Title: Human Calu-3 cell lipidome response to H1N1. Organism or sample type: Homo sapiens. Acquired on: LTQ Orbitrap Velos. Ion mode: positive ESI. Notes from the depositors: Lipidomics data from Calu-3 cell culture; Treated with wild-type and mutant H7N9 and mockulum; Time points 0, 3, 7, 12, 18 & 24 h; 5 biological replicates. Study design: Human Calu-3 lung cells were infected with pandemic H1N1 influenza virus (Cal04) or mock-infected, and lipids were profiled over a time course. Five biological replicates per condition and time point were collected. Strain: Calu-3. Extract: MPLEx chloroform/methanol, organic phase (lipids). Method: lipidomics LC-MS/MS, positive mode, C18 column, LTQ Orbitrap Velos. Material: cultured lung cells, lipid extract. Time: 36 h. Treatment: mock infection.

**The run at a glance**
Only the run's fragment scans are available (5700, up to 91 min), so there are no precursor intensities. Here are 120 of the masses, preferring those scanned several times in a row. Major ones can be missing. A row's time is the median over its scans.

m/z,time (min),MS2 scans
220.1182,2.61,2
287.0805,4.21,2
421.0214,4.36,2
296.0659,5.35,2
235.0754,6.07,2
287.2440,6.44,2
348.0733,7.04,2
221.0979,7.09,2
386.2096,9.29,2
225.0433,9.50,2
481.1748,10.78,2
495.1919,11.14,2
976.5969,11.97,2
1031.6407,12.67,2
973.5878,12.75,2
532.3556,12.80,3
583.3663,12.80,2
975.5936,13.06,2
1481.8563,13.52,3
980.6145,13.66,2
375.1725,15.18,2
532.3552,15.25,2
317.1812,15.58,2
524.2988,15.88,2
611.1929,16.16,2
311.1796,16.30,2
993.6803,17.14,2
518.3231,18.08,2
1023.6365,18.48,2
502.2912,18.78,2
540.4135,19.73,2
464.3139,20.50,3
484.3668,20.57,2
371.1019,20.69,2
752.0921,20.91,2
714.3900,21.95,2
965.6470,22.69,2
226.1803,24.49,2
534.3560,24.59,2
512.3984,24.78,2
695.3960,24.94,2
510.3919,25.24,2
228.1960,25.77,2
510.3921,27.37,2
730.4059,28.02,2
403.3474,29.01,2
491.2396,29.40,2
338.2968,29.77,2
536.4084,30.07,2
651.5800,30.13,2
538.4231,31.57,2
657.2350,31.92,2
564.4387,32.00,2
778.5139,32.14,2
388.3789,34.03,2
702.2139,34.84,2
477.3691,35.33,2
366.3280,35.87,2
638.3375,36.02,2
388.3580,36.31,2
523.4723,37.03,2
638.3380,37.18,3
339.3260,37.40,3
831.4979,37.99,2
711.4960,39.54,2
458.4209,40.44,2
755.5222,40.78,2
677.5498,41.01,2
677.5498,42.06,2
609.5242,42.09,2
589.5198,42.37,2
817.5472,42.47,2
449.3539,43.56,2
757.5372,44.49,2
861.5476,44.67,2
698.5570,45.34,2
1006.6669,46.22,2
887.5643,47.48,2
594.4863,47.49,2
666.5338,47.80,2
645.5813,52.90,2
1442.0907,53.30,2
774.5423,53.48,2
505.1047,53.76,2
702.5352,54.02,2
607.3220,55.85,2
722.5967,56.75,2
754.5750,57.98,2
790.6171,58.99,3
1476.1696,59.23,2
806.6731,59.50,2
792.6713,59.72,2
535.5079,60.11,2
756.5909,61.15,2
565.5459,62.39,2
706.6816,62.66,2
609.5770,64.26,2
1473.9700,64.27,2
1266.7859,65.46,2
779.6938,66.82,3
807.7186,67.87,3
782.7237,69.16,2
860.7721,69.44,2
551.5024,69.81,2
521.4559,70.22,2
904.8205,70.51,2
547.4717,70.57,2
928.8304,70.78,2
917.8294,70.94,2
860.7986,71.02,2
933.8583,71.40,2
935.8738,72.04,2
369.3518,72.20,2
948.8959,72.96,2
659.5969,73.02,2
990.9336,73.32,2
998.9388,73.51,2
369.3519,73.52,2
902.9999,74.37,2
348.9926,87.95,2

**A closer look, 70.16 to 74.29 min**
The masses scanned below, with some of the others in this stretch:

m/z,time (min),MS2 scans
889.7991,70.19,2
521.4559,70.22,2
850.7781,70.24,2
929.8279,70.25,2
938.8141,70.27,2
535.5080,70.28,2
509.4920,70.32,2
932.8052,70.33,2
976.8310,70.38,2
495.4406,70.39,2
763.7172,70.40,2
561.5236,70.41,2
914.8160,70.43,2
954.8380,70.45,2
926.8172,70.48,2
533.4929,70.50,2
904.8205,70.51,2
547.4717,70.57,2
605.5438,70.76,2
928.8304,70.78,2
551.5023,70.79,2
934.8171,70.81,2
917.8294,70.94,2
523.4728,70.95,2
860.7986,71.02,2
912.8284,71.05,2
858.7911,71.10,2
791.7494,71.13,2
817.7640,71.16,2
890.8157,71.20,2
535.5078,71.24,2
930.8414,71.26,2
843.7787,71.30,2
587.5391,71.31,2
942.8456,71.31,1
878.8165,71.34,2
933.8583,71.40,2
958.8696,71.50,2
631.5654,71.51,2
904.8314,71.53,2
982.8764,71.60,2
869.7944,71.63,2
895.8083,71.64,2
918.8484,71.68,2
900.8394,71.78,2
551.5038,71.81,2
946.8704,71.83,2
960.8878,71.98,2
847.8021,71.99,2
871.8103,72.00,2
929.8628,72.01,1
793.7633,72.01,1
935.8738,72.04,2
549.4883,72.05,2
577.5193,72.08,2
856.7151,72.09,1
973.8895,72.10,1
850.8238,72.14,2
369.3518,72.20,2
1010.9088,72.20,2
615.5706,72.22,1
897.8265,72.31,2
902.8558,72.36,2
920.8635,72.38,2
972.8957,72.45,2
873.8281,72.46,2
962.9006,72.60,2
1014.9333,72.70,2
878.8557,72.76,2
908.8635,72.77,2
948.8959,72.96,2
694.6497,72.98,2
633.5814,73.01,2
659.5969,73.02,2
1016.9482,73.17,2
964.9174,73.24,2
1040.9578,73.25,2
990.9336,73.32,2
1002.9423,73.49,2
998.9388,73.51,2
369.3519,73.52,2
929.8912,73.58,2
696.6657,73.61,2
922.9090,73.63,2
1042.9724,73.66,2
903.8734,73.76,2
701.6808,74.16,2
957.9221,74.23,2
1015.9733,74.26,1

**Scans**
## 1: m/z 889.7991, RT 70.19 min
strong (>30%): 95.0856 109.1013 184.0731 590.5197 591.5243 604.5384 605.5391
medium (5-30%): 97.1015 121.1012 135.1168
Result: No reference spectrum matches. No formula scored well. Small ions: 135.1168 C10H15+, 121.1012 C9H13+, 109.1013 C8H13+, 97.1015 C7H13+, 95.0856 C7H11+.

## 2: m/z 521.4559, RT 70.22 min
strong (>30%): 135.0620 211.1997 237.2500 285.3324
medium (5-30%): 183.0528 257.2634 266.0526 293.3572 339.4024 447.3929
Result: Composition C33H61O4+; not identified further. This scan alone may not settle the call.

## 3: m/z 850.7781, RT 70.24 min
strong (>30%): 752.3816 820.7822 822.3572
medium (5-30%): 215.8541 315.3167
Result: Ion formula probably C53H102NO6+. The selected precursor is its M+2 isotope peak.

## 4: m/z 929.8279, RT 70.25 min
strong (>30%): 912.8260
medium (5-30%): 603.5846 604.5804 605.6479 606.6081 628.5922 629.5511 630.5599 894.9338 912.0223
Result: Ion formula probably C58H109N2O6+. This ion alone may not settle the call. (p = 0.64).
Fragment ions: 603.5846 C39H75N2O2+ | 628.5922 C41H76N2O2+• | 629.5511 C41H73O4+ | 630.5599 C41H74O4+• | 912.8260 C58H108N2O5+•

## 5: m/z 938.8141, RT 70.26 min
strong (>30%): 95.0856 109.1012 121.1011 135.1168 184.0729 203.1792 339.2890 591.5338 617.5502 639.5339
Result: Level 3: TG 57:6 | C60H104O6 | [M+NH4]+.
Fragment ions: 95.0856 C7H11+ | 109.1012 C8H13+ | 121.1011 C9H13+ | 135.1168 C10H15+ | 203.1792 C15H23+ | 339.2890 C21H39O3+ | 591.5338 C38H71O4+ | 617.5502 C40H73O4+ | 639.5339 C42H71O4+

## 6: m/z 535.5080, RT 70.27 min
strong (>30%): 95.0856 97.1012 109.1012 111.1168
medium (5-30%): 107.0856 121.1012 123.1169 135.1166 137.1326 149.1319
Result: Ion formula probably C35H67O3+. (p = 0.58).
Fragment ions: 95.0856 C7H11+ | 97.1012 C7H13+ | 107.0856 C8H11+ | 109.1012 C8H13+ | 111.1168 C8H15+ | 121.1012 C9H13+ | 123.1169 C9H15+ | 135.1166 C10H15+ | 137.1326 C10H17+ | 149.1319 C11H17+

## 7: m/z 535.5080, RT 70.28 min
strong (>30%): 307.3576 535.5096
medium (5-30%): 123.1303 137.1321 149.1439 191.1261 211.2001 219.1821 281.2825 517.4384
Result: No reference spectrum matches. No formula scored well. Small ions: 137.1321 C10H17+.

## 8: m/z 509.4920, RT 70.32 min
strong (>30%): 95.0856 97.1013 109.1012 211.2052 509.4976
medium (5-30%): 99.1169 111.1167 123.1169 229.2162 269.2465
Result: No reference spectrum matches. Ranked ion formulas (unconfirmed): C33H65O3+, score 0.88. If right, neutral C33H64O3, [M+H]+. Under C33H65O3+: fragment formulas: 269.2465 C17H33O2+, 229.2162 C14H29O2+, 211.2052 C14H27O+, 123.1169 C9H15+, 111.1167 C8H15+, 109.1012 C8H13+, 99.1169 C7H15+, 97.1013 C7H13+, 95.0856 C7H11+.

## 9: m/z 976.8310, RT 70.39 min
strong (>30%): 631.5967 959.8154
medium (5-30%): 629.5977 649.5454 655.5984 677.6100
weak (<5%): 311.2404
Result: Composition C63H110NO6+; not identified further. This scan alone may not settle the call.

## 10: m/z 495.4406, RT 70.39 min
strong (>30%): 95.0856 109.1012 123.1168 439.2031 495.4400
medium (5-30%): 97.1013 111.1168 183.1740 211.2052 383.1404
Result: Ion formula probably C31H59O4+.
Fragment ions: 95.0856 C7H11+ | 97.1013 C7H13+ | 109.1012 C8H13+ | 111.1168 C8H15+ | 123.1168 C9H15+ | 183.1740 C12H23O+ | 211.2052 C14H27O+ | 495.4400 C31H59O4+ (precursor)

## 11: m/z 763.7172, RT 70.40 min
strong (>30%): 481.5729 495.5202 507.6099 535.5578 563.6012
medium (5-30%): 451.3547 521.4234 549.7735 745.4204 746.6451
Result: Ion formula probably C49H95O5+. This scan alone may not settle the call.

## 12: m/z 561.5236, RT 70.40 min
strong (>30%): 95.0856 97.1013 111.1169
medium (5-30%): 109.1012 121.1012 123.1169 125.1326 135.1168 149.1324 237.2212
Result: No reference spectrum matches. Ranked ion formulas (unconfirmed): C37H69O3+, score 0.87. Under C37H69O3+: fragment formulas: 237.2212 C16H29O+, 149.1324 C11H17+, 135.1168 C10H15+, 125.1326 C9H17+, 123.1169 C9H15+, 121.1012 C9H13+, 111.1169 C8H15+, 109.1012 C8H13+, 97.1013 C7H13+, 95.0856 C7H11+.

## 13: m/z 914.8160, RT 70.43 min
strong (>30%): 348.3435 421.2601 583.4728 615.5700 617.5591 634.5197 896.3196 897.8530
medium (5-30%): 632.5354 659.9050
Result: Composition C58H108NO6+; not identified further.

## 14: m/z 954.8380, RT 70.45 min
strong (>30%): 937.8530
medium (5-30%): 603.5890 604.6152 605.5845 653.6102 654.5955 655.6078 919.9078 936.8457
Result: Ion formula probably C61H110NO6+. The selected precursor is its M+2 isotope peak.

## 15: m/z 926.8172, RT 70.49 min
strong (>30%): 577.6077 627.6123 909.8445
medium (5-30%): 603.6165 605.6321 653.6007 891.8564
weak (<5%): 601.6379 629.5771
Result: Ion formula probably C59H108NO6+.

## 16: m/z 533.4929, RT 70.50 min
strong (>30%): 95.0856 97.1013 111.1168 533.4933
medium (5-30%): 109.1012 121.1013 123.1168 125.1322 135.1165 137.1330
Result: Ion formula probably C35H65O3+. (p = 0.71).
Fragment ions: 95.0856 C7H11+ | 97.1013 C7H13+ | 109.1012 C8H13+ | 111.1168 C8H15+ | 121.1013 C9H13+ | 123.1168 C9H15+ | 125.1322 C9H17+ | 135.1165 C10H15+ | 137.1330 C10H17+ | 533.4933 C35H65O3+ (precursor)

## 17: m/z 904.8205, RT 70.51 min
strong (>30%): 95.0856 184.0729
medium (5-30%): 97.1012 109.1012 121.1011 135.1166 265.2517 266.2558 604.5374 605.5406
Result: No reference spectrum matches. No formula scored well. Small ions: 135.1166 C10H15+, 121.1011 C9H13+, 109.1012 C8H13+, 97.1012 C7H13+, 95.0856 C7H11+.

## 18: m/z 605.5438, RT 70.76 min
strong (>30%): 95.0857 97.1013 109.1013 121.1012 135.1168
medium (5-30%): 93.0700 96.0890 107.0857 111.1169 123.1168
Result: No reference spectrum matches. No formula scored well. Small ions: 135.1168 C10H15+, 123.1168 C9H15+, 121.1012 C9H13+, 111.1169 C8H15+, 109.1013 C8H13+, 107.0857 C8H11+, 97.1013 C7H13+, 95.0857 C7H11+, 93.0700 C7H9+.

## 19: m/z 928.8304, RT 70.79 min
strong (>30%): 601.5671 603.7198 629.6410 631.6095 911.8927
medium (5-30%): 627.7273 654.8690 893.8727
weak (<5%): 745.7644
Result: Composition C59H110NO6+; not identified further. This scan alone may not settle the call.

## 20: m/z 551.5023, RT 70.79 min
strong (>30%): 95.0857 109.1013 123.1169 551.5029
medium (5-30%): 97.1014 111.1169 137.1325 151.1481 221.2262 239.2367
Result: Composition C35H67O4+; not identified further. (p = 1.00). Likely class: Glycerolipids.
Fragment ions: 95.0857 C7H11+ | 97.1014 C7H13+ | 109.1013 C8H13+ | 111.1169 C8H15+ | 123.1169 C9H15+ | 137.1325 C10H17+ | 151.1481 C11H19+ | 221.2262 C16H29+ | 239.2367 C16H31O+ | 551.5029 C35H67O4+ (precursor)

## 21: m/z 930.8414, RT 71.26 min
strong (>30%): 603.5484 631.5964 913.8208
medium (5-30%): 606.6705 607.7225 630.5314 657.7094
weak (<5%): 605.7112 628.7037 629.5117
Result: Composition C59H110NO6+; not identified further. The selected precursor is its M+2 isotope peak.

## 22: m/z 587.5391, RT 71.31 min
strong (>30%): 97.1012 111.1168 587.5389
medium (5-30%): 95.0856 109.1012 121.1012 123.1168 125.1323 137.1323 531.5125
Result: Level 4: C39H71O3+.
Fragment ions: 95.0856 C7H11+ | 97.1012 C7H13+ | 109.1012 C8H13+ | 111.1168 C8H15+ | 121.1012 C9H13+ | 123.1168 C9H15+ | 125.1323 C9H17+ | 137.1323 C10H17+ | 531.5125 C36H67O2+ | 587.5389 C39H71O3+ (precursor)

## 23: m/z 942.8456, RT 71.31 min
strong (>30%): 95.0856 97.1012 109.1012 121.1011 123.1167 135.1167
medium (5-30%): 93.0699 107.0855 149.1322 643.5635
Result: Likely formula C60H108O6 ([M+NH4]+, ion C60H112NO6+). (p = 0.99). Likely class: Glycerolipids.
Fragment ions: 93.0699 C7H9+ | 95.0856 C7H11+ | 97.1012 C7H13+ | 107.0855 C8H11+ | 109.1012 C8H13+ | 121.1011 C9H13+ | 123.1167 C9H15+ | 135.1167 C10H15+ | 149.1322 C11H17+ | 643.5635 C42H75O4+

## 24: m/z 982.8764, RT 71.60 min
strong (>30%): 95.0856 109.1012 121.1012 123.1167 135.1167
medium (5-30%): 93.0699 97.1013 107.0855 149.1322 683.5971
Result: Likely formula C63H112O6 ([M+NH4]+, ion C63H116NO6+). (p = 0.94). Likely class: Glycerolipids.
Fragment ions: 93.0699 C7H9+ | 95.0856 C7H11+ | 97.1013 C7H13+ | 107.0855 C8H11+ | 109.1012 C8H13+ | 121.1012 C9H13+ | 123.1167 C9H15+ | 135.1167 C10H15+ | 149.1322 C11H17+ | 683.5971 C45H79O4+

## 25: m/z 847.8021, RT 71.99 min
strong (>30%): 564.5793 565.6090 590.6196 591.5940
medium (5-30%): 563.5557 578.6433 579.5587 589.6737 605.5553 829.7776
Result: Ion formula probably C55H105O5+. The selected precursor is its M+2 isotope peak.

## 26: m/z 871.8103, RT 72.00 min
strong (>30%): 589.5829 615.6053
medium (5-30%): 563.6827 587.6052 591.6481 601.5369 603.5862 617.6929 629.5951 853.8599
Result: Ion formula probably C57H107O5+. This scan alone may not settle the call. Much of the strong signal is not assigned to this ion.

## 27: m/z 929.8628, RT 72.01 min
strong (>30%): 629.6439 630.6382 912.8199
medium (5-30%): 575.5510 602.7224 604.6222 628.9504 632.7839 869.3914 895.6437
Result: Ion formula probably C59H113N2O5+. This ion alone may not settle the call.

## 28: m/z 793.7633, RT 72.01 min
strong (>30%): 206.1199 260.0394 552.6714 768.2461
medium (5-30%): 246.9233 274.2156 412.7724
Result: Ion formula probably C51H101O5+. This ion alone may not settle the call.

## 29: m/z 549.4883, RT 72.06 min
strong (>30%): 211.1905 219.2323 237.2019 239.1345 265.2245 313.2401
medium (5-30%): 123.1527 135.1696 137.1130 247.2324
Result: Composition C35H65O4+; not identified further. This scan alone may not settle the call.

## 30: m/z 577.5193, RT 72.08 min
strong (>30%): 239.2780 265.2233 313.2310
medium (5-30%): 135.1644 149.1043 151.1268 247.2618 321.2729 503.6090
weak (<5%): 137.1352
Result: Composition C37H69O4+; not identified further. This scan alone may not settle the call.

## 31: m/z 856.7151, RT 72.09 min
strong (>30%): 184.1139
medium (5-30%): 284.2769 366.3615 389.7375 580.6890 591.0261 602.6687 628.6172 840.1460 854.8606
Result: Ion formula probably C50H99NO7P+. This scan alone may not settle the call.

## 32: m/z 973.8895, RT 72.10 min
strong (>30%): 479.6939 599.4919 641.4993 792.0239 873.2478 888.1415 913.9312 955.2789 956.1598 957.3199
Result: Ion formula probably C61H117N2O6+. This ion alone may not settle the call.

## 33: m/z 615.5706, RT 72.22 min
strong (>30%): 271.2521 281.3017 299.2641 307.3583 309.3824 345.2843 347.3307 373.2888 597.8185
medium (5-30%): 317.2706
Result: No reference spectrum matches. No formula scored well.

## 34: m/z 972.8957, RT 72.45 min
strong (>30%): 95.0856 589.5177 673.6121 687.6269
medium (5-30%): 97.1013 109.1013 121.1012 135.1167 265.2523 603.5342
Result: [M+NH4]+ of TG 59:3, C62H114O6 (rule-based lipid annotation).
Fragment ions: 95.0856 C7H11+ | 97.1013 C7H13+ | 109.1013 C8H13+ | 121.1012 C9H13+ | 135.1167 C10H15+ | 265.2523 C18H33O+ | 589.5177 C38H69O4+ | 603.5342 C39H71O4+ | 673.6121 C44H81O4+ | 687.6269 C45H83O4+

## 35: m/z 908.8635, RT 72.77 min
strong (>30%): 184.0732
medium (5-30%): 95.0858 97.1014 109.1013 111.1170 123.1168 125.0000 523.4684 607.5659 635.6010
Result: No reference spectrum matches. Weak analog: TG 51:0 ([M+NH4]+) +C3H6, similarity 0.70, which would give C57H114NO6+. No formula scored well. Small ions: 123.1168 C9H15+, 111.1170 C8H15+, 109.1013 C8H13+, 97.1014 C7H13+, 95.0858 C7H11+.

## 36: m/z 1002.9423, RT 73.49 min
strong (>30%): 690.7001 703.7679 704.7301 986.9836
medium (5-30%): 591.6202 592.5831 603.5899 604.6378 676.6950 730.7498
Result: Composition C64H124NO6+; not identified further. (p = 0.91).
Fragment ions: 604.6378 C41H82NO+ | 676.6950 C45H90NO2+ | 703.7679 C49H99O+ | 704.7301 C47H94NO2+

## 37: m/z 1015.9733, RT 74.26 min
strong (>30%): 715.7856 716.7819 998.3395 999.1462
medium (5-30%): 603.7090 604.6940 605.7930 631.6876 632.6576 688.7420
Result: Ion formula probably C65H127N2O5+. This ion alone may not settle the call.

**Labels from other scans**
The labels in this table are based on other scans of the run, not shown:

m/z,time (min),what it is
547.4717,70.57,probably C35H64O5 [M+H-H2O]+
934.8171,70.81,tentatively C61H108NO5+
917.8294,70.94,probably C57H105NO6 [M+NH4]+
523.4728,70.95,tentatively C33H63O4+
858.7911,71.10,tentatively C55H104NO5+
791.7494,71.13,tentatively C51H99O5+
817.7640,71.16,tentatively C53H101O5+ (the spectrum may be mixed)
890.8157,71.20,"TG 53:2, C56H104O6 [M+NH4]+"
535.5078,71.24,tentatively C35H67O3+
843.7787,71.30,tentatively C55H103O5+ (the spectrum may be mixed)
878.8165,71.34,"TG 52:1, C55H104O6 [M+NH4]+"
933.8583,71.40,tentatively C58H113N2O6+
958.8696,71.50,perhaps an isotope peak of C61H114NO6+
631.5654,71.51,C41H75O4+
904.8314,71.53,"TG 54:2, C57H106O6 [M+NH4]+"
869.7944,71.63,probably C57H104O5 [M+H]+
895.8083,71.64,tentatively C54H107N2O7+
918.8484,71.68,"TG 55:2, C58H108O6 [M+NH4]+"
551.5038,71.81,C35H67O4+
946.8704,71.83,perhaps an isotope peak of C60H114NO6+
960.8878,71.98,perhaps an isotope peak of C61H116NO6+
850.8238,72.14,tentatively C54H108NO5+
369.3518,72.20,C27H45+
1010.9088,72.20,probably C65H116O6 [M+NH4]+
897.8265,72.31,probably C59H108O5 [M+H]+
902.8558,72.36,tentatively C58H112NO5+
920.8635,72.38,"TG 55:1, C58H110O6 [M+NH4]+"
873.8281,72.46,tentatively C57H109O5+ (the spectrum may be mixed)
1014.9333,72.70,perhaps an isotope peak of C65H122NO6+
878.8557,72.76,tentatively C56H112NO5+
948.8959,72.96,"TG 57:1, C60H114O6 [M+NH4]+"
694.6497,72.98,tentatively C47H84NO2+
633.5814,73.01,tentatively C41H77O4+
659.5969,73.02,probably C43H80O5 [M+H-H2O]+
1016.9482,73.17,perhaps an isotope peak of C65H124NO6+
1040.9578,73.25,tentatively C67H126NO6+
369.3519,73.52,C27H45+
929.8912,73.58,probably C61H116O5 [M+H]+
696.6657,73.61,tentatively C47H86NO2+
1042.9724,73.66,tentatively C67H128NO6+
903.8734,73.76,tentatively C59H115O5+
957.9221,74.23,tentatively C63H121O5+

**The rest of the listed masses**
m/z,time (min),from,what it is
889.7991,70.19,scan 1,unassigned
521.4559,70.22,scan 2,probably C33H61O4+
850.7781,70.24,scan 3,perhaps an isotope peak of C53H102NO6+
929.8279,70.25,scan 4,tentatively C58H109N2O6+
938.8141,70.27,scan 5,"TG 57:6, C60H104O6 [M+NH4]+"
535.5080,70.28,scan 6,tentatively C35H67O3+
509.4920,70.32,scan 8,unassigned
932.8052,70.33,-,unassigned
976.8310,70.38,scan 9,probably C63H110NO6+
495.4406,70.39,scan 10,tentatively C31H59O4+
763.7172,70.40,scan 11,tentatively C49H95O5+
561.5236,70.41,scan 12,unassigned
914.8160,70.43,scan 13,probably C58H108NO6+
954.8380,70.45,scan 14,perhaps an isotope peak of C61H110NO6+
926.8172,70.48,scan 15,tentatively C59H108NO6+
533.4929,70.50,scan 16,tentatively C35H65O3+
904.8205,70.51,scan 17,unassigned
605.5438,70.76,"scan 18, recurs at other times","unassigned (perhaps background, or a peak's tail)"
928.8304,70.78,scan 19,probably C59H110NO6+
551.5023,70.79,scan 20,C35H67O4+
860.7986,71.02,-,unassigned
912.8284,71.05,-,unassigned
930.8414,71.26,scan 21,perhaps an isotope peak of C59H110NO6+
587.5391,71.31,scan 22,C39H71O3+
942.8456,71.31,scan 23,probably C60H108O6 [M+NH4]+
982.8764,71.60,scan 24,probably C63H112O6 [M+NH4]+
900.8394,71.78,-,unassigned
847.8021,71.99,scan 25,perhaps an isotope peak of C55H105O5+
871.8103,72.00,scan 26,tentatively C57H107O5+ (the spectrum may be mixed)
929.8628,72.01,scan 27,tentatively C59H113N2O5+
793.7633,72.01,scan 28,tentatively C51H101O5+
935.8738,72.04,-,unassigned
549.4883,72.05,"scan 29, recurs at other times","probably C35H65O4+ (perhaps background, or a peak's tail)"
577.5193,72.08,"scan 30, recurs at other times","probably C37H69O4+ (perhaps background, or a peak's tail)"
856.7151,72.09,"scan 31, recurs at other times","tentatively C50H99NO7P+ (perhaps background, or a peak's tail)"
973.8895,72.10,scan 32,tentatively C61H117N2O6+
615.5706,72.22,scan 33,unassigned
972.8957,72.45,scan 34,"TG 59:3, C62H114O6 [M+NH4]+"
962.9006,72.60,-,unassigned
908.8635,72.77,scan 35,unassigned
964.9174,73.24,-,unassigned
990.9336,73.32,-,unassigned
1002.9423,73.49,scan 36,C64H124NO6+
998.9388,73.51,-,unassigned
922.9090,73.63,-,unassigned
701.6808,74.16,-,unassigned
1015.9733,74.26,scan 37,tentatively C65H127N2O5+